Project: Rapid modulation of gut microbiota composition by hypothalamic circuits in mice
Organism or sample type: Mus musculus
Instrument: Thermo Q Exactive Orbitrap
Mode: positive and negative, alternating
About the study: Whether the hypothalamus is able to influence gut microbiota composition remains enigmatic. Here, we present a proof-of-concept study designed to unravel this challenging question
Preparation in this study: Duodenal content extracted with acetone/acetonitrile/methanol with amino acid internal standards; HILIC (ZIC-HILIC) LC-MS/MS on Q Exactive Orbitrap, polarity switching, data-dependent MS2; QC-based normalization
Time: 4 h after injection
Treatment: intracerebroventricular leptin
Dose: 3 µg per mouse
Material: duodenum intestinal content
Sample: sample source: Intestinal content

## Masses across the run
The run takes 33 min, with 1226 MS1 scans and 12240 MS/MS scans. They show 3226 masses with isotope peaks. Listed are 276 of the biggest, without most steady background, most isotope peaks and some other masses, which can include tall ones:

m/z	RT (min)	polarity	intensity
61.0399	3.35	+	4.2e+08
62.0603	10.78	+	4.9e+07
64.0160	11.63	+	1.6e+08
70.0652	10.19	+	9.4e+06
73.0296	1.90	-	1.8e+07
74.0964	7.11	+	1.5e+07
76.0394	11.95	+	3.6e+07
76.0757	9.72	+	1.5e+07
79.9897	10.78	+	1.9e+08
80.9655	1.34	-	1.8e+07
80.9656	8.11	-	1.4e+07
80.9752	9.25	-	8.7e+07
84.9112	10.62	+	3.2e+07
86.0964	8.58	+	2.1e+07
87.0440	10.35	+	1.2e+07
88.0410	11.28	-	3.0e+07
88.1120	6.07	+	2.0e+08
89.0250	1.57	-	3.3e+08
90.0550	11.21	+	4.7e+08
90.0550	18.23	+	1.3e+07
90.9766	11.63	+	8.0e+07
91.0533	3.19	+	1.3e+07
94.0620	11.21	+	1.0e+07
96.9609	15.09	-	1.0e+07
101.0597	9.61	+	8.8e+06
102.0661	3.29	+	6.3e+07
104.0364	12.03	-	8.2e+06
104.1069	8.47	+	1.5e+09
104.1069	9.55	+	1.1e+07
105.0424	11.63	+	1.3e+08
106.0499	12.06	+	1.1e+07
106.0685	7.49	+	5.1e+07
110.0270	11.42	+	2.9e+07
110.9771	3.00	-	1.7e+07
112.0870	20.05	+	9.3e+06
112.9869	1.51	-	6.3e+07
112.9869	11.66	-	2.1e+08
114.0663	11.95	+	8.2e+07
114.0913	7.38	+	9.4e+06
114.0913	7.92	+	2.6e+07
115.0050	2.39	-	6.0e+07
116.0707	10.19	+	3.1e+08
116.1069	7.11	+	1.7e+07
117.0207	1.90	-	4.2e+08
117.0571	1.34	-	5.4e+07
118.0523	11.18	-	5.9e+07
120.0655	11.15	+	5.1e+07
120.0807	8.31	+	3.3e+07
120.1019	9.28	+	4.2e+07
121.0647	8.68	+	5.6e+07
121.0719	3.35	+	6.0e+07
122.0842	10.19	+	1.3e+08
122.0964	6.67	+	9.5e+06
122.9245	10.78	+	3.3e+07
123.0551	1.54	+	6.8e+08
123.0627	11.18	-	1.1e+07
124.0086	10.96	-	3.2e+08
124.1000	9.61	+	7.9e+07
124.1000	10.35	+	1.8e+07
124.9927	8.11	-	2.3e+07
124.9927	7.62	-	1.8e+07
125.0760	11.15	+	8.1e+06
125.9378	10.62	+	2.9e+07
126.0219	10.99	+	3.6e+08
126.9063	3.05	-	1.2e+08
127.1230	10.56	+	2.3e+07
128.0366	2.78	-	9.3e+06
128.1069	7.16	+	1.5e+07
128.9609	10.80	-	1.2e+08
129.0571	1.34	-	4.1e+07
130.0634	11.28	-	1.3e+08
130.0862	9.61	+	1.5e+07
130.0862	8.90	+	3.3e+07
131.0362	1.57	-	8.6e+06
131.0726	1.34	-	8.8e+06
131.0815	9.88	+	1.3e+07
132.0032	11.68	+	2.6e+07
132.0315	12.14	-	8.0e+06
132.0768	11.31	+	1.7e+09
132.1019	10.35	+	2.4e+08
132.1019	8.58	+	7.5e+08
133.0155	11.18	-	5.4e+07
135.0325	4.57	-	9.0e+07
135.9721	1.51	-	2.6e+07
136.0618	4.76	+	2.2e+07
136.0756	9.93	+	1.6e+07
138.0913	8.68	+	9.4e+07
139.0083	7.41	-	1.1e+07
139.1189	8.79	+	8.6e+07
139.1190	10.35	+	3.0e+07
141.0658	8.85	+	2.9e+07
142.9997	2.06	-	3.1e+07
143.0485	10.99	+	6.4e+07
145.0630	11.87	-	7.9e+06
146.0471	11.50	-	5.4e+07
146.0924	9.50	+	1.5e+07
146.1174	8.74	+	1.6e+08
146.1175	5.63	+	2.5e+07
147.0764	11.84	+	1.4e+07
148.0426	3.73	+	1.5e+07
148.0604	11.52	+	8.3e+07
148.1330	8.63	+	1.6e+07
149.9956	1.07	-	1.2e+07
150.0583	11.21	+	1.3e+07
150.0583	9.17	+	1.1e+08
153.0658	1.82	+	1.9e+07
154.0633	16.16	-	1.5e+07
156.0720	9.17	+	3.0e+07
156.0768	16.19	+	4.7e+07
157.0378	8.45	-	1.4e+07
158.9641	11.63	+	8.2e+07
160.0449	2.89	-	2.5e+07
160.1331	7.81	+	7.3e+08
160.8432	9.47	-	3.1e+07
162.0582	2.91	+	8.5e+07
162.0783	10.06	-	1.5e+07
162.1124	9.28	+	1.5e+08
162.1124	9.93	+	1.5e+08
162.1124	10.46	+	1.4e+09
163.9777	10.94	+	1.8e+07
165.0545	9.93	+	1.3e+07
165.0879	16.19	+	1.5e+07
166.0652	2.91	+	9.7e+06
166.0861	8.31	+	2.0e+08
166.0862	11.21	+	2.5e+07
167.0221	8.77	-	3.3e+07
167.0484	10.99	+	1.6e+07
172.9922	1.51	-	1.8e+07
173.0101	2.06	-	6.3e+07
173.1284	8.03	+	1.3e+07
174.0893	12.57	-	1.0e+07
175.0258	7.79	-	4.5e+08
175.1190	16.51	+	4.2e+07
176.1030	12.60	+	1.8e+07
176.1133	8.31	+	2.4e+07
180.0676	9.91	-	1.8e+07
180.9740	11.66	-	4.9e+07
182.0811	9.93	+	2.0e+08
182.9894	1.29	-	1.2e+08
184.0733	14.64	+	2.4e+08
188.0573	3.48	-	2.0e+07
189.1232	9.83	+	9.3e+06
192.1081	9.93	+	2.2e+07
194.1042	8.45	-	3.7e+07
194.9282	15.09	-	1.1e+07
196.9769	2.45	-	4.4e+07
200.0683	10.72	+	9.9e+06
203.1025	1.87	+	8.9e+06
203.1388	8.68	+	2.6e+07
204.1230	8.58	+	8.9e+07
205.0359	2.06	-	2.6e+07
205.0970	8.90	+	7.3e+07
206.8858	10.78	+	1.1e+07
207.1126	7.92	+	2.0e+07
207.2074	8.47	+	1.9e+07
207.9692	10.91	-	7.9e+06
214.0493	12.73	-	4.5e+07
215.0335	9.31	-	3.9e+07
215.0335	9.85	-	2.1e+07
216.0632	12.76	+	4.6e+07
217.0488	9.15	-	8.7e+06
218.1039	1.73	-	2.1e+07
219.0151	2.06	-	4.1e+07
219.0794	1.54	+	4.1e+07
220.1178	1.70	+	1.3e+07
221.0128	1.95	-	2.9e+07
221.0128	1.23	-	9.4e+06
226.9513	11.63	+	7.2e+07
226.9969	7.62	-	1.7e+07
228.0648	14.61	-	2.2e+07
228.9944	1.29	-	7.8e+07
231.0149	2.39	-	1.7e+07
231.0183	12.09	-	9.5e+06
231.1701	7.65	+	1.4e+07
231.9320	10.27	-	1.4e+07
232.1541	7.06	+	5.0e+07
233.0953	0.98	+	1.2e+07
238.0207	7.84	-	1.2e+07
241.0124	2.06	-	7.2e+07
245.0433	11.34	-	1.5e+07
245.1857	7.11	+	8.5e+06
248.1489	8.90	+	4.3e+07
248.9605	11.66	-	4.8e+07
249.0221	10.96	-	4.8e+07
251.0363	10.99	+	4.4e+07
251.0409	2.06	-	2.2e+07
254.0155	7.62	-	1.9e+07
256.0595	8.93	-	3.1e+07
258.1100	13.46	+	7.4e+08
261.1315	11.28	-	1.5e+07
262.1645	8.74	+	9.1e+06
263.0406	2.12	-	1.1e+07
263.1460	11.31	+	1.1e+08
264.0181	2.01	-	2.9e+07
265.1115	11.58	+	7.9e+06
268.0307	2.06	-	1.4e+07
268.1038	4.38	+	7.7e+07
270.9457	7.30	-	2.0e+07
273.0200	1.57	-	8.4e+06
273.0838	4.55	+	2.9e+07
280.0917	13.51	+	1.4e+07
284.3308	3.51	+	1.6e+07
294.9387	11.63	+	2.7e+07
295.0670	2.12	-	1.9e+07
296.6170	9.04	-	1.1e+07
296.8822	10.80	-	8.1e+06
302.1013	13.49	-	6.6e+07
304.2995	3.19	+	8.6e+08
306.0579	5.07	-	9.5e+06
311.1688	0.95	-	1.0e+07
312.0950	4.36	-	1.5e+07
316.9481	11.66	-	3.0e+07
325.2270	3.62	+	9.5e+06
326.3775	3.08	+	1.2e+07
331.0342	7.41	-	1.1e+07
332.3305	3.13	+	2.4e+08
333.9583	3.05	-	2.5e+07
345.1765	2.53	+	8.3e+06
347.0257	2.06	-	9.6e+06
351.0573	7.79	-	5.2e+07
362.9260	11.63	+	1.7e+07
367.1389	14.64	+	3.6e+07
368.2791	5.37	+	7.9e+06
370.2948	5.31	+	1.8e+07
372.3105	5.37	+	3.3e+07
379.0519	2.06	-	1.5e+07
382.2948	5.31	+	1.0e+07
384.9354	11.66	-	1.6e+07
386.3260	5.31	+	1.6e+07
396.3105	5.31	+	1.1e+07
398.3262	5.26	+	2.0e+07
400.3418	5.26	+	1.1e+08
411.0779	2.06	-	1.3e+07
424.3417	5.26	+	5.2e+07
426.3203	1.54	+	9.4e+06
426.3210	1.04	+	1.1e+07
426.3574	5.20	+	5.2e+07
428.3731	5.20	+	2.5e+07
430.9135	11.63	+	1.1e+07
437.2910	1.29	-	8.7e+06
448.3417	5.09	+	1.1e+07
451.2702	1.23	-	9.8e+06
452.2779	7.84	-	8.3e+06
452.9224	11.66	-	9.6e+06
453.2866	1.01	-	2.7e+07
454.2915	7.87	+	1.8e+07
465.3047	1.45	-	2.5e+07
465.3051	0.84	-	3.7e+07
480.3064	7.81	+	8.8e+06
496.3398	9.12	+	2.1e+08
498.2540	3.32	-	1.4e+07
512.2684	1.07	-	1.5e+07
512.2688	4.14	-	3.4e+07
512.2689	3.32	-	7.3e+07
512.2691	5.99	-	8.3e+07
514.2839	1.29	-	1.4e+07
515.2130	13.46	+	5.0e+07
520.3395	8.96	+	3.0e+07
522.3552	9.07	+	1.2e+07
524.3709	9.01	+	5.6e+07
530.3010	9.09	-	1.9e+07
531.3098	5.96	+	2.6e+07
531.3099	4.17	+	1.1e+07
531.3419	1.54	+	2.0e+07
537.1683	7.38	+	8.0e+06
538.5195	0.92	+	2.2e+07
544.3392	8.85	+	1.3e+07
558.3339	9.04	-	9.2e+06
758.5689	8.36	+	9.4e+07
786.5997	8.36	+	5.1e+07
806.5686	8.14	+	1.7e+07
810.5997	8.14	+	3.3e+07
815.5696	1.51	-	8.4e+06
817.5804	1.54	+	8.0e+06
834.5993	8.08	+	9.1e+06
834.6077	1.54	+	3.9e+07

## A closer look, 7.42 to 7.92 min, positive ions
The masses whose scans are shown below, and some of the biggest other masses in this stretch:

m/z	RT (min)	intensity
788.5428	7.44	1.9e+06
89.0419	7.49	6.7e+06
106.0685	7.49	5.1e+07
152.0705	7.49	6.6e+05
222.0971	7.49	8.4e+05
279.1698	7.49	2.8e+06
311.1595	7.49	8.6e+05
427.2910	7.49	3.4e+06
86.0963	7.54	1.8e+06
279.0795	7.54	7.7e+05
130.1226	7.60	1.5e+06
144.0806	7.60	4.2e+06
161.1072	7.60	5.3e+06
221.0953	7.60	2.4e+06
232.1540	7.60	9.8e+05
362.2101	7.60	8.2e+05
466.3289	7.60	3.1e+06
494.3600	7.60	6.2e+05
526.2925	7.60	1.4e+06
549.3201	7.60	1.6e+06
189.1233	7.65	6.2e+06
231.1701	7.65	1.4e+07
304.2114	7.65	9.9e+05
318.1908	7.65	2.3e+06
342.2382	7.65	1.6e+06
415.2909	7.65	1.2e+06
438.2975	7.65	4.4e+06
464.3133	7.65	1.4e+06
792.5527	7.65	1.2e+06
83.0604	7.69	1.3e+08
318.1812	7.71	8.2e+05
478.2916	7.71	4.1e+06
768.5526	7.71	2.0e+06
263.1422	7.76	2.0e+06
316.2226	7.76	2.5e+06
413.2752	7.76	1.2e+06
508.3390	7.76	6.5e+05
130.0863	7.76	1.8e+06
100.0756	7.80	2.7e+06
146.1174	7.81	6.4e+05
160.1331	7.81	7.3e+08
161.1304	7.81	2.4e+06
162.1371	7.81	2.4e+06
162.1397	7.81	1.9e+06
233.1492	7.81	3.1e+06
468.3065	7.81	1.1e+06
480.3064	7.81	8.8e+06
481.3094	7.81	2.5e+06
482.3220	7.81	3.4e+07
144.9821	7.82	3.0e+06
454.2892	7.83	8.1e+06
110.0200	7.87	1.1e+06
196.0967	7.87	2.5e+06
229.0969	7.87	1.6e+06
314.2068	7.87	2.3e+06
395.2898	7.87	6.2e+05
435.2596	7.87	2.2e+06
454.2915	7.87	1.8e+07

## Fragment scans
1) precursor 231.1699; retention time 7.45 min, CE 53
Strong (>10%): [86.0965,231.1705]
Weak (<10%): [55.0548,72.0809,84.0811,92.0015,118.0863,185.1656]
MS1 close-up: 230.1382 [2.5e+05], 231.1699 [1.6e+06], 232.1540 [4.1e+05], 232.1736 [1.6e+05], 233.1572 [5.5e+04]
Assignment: [M+H]+ of C11H22N2O3; a weak lead is H-Ile-Val-OH, CCC(C)C(N)C(=O)NC(C(=O)O)C(C)C or something close to it. Confidence 0.52. Likely class: Carboxylic acids and derivatives.
Annotated peaks: m/z 231.1705 precursor | m/z 86.0965 C5H12N+ | m/z 72.0809 C4H10N+

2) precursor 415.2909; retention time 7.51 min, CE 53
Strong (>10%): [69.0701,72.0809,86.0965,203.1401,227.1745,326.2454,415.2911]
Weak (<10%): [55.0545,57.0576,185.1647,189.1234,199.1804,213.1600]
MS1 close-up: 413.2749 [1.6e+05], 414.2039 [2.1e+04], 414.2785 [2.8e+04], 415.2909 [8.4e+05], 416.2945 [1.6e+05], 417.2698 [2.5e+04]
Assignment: Ion C20H39N4O5+, likely [M+H]+ of C20H38N4O5; structure open. Confidence 0.94.
Annotated peaks: m/z 415.2911 precursor | m/z 213.1600 C11H21N2O2+ | m/z 203.1401 C9H19N2O3+ | m/z 199.1804 C11H23N2O+ | m/z 189.1234 C8H17N2O3+ | m/z 86.0965 C5H12N+ | m/z 72.0809 C4H10N+ | m/z 69.0701 C5H9+ | m/z 55.0545 C4H7+

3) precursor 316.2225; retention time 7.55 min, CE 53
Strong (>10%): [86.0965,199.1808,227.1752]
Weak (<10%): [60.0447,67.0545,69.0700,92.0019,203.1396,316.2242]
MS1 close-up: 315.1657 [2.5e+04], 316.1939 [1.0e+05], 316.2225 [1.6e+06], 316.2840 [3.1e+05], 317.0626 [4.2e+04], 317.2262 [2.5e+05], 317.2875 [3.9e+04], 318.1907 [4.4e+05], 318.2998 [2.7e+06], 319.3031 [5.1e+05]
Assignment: Ion C15H30N3O4+, likely [M+H]+ of C15H29N3O4; structure open. Confidence 0.98. Likely class: Polypeptides.
Annotated peaks: m/z 316.2242 precursor | m/z 227.1752 C12H23N2O2+ | m/z 203.1396 C9H19N2O3+ | m/z 199.1808 C11H23N2O+ | m/z 86.0965 C5H12N+ | m/z 69.0700 C5H9+ | m/z 60.0447 C2H6NO+
Chance of each structure for C15H29N3O4 [M+H]+: Ile-Ile-Ala, CCC(C)C(N)C(=O)NC(C(=O)NC(C)C(=O)O)C(C)CC (9%) | Leu-Leu-Ala, CC(C)CC(N)C(=O)NC(CC(C)C)C(=O)NC(C)C(=O)O (6%) | Ile-Leu-Ala, CCC(C)C(N)C(=O)NC(CC(C)C)C(=O)NC(C)C(=O)O (6%) | Leu-Ile-Ala, CCC(C)C(NC(=O)C(N)CC(C)C)C(=O)NC(C)C(=O)O (5%) | something else (74%)

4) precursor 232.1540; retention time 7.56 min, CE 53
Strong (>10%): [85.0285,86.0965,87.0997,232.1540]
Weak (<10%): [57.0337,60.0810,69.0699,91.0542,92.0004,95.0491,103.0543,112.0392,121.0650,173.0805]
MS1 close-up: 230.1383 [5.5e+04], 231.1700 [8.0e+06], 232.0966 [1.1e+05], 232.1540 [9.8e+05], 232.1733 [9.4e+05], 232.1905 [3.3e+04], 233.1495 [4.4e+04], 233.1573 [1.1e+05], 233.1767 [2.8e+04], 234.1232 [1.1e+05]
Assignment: Composition C11H22NO4+; not identified further. Confidence 1.00. Likely class: Fatty Acyls.
Annotated peaks: m/z 232.1540 precursor | m/z 173.0805 C8H13O4+ | m/z 121.0650 C8H9O+ | m/z 86.0965 C5H12N+ | m/z 85.0285 C4H5O2+ | m/z 60.0810 C3H10N+

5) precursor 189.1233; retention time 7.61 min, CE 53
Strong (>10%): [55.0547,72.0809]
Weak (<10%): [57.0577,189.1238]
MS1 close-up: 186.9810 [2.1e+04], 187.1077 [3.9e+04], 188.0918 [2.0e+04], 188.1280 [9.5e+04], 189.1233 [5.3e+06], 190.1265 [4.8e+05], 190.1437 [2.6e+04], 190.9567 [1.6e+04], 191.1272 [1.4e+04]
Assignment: Ion C8H17N2O3+, likely [M+H]+ of C8H16N2O3; structure open. Confidence 1.00.
Annotated peaks: m/z 189.1238 precursor | m/z 72.0809 C4H10N+ | m/z 55.0547 C4H7+
Chance of each structure for C8H16N2O3 [M+H]+: Val-L-Ala, CC(NC(=O)C(N)C(C)C)C(=O)O (37%) | something else (63%)

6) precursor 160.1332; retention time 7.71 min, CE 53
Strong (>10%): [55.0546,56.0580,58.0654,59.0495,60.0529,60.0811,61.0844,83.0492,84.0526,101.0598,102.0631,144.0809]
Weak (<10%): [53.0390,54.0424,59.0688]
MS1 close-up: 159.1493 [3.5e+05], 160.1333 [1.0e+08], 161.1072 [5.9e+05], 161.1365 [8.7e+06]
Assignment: Composition C8H18NO2+; not identified further. Much of the strong signal is not assigned to this ion.

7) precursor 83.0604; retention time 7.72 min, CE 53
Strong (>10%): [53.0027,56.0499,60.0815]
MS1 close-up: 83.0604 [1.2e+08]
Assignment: Ion C4H7N2+, likely [M+H]+ of C4H6N2; structure open.

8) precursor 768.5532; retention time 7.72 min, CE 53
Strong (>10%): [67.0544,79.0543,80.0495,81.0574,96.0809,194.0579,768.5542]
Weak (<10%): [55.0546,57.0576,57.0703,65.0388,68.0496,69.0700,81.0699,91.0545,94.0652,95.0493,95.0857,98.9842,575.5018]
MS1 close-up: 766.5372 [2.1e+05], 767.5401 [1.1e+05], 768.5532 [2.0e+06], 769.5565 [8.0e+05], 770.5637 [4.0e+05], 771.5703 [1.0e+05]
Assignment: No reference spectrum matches. Formula: undetermined. Low-mass fragments fit 96.0809 C6H10N+, 81.0699 C6H9+, 80.0495 C5H6N+, 79.0543 C6H7+, 68.0496 C4H6N+, 67.0544 C5H7+, 55.0546 C4H7+.

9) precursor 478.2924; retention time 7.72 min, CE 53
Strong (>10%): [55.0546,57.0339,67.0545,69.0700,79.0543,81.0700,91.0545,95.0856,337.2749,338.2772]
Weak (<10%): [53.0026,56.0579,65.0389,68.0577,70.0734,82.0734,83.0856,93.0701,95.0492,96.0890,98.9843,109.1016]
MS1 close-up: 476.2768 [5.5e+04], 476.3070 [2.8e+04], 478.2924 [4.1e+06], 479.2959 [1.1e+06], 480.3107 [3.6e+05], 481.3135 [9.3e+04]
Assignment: Composition C23H45NO7P+; not identified further. Confidence 0.98.
Annotated peaks: m/z 337.2749 C21H37O3+ | m/z 95.0856 C7H11+ | m/z 93.0701 C7H9+ | m/z 91.0545 C7H7+ | m/z 83.0856 C6H11+ | m/z 81.0700 C6H9+ | m/z 79.0543 C6H7+ | m/z 69.0700 C5H9+ | m/z 67.0545 C5H7+ | m/z 65.0389 C5H5+ | m/z 57.0339 C3H5O+ | m/z 55.0546 C4H7+ | m/z 53.0026 C3HO+

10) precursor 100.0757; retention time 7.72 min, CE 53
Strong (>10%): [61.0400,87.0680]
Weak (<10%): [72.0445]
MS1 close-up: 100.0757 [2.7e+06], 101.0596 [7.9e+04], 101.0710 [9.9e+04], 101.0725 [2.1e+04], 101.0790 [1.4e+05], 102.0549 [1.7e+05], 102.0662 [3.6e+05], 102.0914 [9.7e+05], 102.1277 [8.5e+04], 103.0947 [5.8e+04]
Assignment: Best ion formula, uncertain: C5H10NO+. Much of the strong signal is not assigned to this ion.

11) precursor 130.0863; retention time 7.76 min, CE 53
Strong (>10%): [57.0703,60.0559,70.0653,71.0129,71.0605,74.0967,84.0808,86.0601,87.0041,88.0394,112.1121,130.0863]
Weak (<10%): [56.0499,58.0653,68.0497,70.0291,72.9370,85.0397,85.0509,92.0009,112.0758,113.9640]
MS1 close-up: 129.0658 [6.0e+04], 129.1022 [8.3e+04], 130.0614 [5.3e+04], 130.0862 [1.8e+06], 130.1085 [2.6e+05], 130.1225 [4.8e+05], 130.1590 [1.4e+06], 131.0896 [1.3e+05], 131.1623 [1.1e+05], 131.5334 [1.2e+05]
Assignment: Ion C6H12NO2+, likely [M+H]+ of C6H11NO2; structure open. Confidence 0.80. The spectrum may be mixed.
Annotated peaks: m/z 130.0863 precursor | m/z 112.0758 C6H10NO+ | m/z 88.0394 C3H6NO2+ | m/z 86.0601 C4H8NO+ | m/z 84.0808 C5H10N+ | m/z 74.0967 C4H12N+ | m/z 71.0129 C3H3O2+ | m/z 70.0653 C4H8N+ | m/z 70.0291 C3H4NO+ | m/z 68.0497 C4H6N+ | m/z 58.0653 C3H8N+ | m/z 57.0703 C4H9+ | m/z 56.0499 C3H6N+

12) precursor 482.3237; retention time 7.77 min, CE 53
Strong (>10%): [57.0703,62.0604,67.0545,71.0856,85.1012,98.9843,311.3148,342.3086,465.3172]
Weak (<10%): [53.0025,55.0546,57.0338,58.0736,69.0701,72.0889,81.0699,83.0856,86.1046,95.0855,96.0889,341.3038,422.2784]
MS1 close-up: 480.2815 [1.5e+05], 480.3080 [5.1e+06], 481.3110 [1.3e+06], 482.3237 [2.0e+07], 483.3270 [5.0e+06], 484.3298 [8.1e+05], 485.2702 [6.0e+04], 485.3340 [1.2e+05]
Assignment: Composition C23H49NO7P+; not identified further.

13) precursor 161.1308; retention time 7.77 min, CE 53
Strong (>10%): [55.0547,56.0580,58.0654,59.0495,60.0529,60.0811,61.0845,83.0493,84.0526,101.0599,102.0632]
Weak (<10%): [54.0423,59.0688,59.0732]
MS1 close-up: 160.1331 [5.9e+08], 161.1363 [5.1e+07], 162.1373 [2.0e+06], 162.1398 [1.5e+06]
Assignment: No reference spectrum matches. Formula: undetermined. Low-mass fragments fit 55.0547 C4H7+. The spectrum may be mixed.

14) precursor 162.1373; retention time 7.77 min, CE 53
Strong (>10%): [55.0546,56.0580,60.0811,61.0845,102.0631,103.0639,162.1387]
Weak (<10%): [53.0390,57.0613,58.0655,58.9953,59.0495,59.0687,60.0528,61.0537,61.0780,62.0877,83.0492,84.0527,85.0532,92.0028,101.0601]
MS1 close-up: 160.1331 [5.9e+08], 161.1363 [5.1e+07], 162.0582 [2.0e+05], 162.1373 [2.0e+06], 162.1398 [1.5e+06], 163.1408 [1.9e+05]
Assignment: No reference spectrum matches. Formula: undetermined. Mass differences fit C3H9N to 103.0639.

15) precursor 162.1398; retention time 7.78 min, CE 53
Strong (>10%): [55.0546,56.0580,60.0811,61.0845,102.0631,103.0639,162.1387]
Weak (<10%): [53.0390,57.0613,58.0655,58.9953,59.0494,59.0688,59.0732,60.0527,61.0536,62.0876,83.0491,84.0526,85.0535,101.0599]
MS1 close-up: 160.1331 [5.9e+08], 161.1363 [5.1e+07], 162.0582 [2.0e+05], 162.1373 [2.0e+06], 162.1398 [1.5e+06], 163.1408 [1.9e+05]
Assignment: Composition C8H18NO2+; not identified further. The selected precursor is its M+2 isotope peak. Confidence 0.98.

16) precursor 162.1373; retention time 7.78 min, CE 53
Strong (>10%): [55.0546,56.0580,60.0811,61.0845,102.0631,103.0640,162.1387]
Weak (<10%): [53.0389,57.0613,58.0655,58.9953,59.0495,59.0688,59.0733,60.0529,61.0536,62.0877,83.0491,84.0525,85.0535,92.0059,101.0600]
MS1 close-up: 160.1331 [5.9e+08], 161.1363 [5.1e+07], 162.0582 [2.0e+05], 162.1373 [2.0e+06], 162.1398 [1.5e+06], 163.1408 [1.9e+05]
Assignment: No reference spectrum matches. Formula: undetermined. Mass differences fit C3H9N to 103.0640.

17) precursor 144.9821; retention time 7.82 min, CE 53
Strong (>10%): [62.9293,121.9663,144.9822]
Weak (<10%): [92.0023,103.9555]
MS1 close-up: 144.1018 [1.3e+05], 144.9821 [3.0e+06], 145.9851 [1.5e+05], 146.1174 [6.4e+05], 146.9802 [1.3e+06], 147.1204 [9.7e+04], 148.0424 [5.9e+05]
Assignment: Reads as inorganic or metal-containing ion. Confidence 0.80.

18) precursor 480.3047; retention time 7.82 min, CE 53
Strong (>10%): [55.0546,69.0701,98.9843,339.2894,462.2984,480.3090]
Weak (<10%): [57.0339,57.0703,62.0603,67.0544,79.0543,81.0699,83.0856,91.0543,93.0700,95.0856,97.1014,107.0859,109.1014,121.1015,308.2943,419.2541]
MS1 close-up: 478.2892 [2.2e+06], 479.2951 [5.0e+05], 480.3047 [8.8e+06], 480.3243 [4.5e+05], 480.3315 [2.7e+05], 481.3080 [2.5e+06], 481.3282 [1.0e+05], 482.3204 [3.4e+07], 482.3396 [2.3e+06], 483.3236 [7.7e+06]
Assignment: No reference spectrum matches. Formula: undetermined. Low-mass fragments fit 121.1015 C9H13+, 109.1014 C8H13+, 107.0859 C8H11+, 97.1014 C7H13+, 95.0856 C7H11+, 93.0700 C7H9+, 91.0543 C7H7+, 83.0856 C6H11+, 81.0699 C6H9+, 79.0543 C6H7+, 69.0701 C5H9+, 67.0544 C5H7+, 62.0603 C2H8NO+, 57.0703 C4H9+, 57.0339 C3H5O+, 55.0546 C4H7+.

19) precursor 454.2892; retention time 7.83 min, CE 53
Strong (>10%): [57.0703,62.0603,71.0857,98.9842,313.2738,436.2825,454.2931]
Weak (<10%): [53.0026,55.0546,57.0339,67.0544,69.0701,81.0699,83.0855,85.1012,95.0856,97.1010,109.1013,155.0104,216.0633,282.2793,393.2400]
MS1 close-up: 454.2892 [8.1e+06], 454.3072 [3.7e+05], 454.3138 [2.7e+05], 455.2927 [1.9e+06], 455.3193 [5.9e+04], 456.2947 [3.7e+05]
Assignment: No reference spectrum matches. Formula: undetermined. Low-mass fragments fit 109.1013 C8H13+, 95.0856 C7H11+, 85.1012 C6H13+, 83.0855 C6H11+, 81.0699 C6H9+, 71.0857 C5H11+, 69.0701 C5H9+, 67.0544 C5H7+, 62.0603 C2H8NO+, 57.0703 C4H9+, 57.0339 C3H5O+, 55.0546 C4H7+.

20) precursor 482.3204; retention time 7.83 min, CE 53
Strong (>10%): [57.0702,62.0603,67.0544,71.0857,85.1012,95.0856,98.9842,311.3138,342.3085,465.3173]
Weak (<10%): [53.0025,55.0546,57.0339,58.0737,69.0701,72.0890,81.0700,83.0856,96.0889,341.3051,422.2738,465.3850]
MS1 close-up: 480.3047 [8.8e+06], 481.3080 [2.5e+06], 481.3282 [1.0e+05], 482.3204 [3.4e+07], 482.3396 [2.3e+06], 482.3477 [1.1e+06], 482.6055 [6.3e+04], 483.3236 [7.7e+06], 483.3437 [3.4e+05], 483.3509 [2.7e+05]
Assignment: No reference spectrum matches. Formula: undetermined. Low-mass fragments fit 95.0856 C7H11+, 85.1012 C6H13+, 81.0700 C6H9+, 71.0857 C5H11+, 69.0701 C5H9+, 67.0544 C5H7+, 62.0603 C2H8NO+, 57.0702 C4H9+, 57.0339 C3H5O+, 55.0546 C4H7+.

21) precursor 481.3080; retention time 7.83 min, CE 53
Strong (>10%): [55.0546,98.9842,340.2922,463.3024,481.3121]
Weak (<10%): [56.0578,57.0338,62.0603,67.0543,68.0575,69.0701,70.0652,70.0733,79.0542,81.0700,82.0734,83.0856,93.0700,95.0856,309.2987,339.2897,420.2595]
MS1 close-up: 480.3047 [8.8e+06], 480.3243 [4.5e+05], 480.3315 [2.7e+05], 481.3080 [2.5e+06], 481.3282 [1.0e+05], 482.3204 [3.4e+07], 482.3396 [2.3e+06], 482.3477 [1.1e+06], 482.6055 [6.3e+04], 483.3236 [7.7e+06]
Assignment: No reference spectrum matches. Formula: undetermined. Low-mass fragments fit 95.0856 C7H11+, 93.0700 C7H9+, 83.0856 C6H11+, 81.0700 C6H9+, 79.0542 C6H7+, 70.0652 C4H8N+, 69.0701 C5H9+, 67.0543 C5H7+, 62.0603 C2H8NO+, 57.0338 C3H5O+, 55.0546 C4H7+.

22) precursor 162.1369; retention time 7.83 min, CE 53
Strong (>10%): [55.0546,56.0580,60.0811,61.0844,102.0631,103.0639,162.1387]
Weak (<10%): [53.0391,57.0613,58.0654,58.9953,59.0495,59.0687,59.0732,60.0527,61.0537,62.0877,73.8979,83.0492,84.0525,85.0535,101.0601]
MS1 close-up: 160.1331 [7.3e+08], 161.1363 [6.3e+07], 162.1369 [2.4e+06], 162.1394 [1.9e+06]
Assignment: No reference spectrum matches. Formula: undetermined. Mass differences fit C3H9N to 103.0639.

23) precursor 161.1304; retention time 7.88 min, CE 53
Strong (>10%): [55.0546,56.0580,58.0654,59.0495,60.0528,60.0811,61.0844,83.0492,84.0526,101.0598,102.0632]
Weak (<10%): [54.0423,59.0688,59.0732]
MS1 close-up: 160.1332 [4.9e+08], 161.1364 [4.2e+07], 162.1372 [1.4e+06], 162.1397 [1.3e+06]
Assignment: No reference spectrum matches. Formula: undetermined. Low-mass fragments fit 101.0598 C5H9O2+, 60.0811 C3H10N+, 59.0495 C3H7O+, 58.0654 C3H8N+, 55.0546 C4H7+. The spectrum may be mixed.

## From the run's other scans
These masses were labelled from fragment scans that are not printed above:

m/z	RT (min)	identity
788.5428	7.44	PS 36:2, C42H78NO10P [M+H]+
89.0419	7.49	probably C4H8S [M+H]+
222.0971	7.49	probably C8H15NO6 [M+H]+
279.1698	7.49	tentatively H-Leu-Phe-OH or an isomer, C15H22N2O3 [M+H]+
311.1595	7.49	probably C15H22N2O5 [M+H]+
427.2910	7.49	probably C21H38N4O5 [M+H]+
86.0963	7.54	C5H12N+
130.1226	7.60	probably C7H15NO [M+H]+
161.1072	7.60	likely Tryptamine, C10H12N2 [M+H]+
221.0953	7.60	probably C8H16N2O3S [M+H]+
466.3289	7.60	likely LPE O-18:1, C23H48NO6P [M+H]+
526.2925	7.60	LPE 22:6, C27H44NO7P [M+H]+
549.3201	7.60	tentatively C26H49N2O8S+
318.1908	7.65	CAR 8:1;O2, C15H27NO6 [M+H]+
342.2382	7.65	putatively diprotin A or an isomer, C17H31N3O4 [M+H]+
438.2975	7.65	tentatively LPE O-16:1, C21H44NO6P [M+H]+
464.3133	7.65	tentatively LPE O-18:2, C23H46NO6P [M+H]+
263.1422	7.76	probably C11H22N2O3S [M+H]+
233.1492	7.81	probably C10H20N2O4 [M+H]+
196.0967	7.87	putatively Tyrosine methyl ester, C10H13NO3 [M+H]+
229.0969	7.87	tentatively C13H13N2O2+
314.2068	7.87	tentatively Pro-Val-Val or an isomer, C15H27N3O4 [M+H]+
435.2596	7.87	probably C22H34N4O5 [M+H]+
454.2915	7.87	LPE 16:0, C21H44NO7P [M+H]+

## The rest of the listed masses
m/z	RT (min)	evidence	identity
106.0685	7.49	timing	probably [M+NH4]+ of the molecule that gives 89.0419 (C4H8S)
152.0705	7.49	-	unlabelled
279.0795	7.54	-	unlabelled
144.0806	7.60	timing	probably [M+H-NH3]+ of the molecule that gives 161.1072 (likely Tryptamine)
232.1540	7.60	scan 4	C11H22NO4+
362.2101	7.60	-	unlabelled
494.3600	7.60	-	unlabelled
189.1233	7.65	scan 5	probably C8H16N2O3 [M+H]+
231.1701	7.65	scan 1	tentatively H-Ile-Val-OH or an isomer, C11H22N2O3 [M+H]+
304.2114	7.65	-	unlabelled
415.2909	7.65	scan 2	probably C20H38N4O5 [M+H]+
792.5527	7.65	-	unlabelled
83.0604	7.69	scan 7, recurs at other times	probably C4H6N2 [M+H]+ (perhaps background, or a peak's tail)
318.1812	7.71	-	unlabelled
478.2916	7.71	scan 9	C23H45NO7P+
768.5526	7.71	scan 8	unlabelled
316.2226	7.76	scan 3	probably C15H29N3O4 [M+H]+
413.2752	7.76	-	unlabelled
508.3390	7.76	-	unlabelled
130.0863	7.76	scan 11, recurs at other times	probably C6H11NO2 [M+H]+ (the spectrum may be mixed) (perhaps background, or a peak's tail)
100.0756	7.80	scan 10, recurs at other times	tentatively C5H10NO+ (the spectrum may be mixed) (perhaps background, or a peak's tail)
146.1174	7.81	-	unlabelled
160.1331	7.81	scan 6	probably C8H18NO2+ (the spectrum may be mixed)
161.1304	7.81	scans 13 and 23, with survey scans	probably an isotope peak of 160.1331
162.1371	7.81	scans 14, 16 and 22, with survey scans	probably an isotope peak of 160.1331
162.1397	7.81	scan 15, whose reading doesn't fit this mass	unlabelled
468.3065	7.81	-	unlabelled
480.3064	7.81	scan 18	unlabelled
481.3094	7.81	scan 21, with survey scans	probably an isotope peak of 480.3064
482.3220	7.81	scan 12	probably C23H49NO7P+
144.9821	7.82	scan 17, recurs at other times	probably an inorganic or metal-containing ion (perhaps background, or a peak's tail)
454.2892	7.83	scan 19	unlabelled
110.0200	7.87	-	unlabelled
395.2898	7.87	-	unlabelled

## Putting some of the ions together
- At 7.49 min, 2 masses probably come from one molecule, C4H8S: 89.0419 [M+H]+ and 106.0685 [M+NH4]+.
- At 7.60 min, 2 masses probably come from one molecule, likely Tryptamine (C10H12N2): 161.1072 [M+H]+ and 144.0806 [M+H-NH3]+.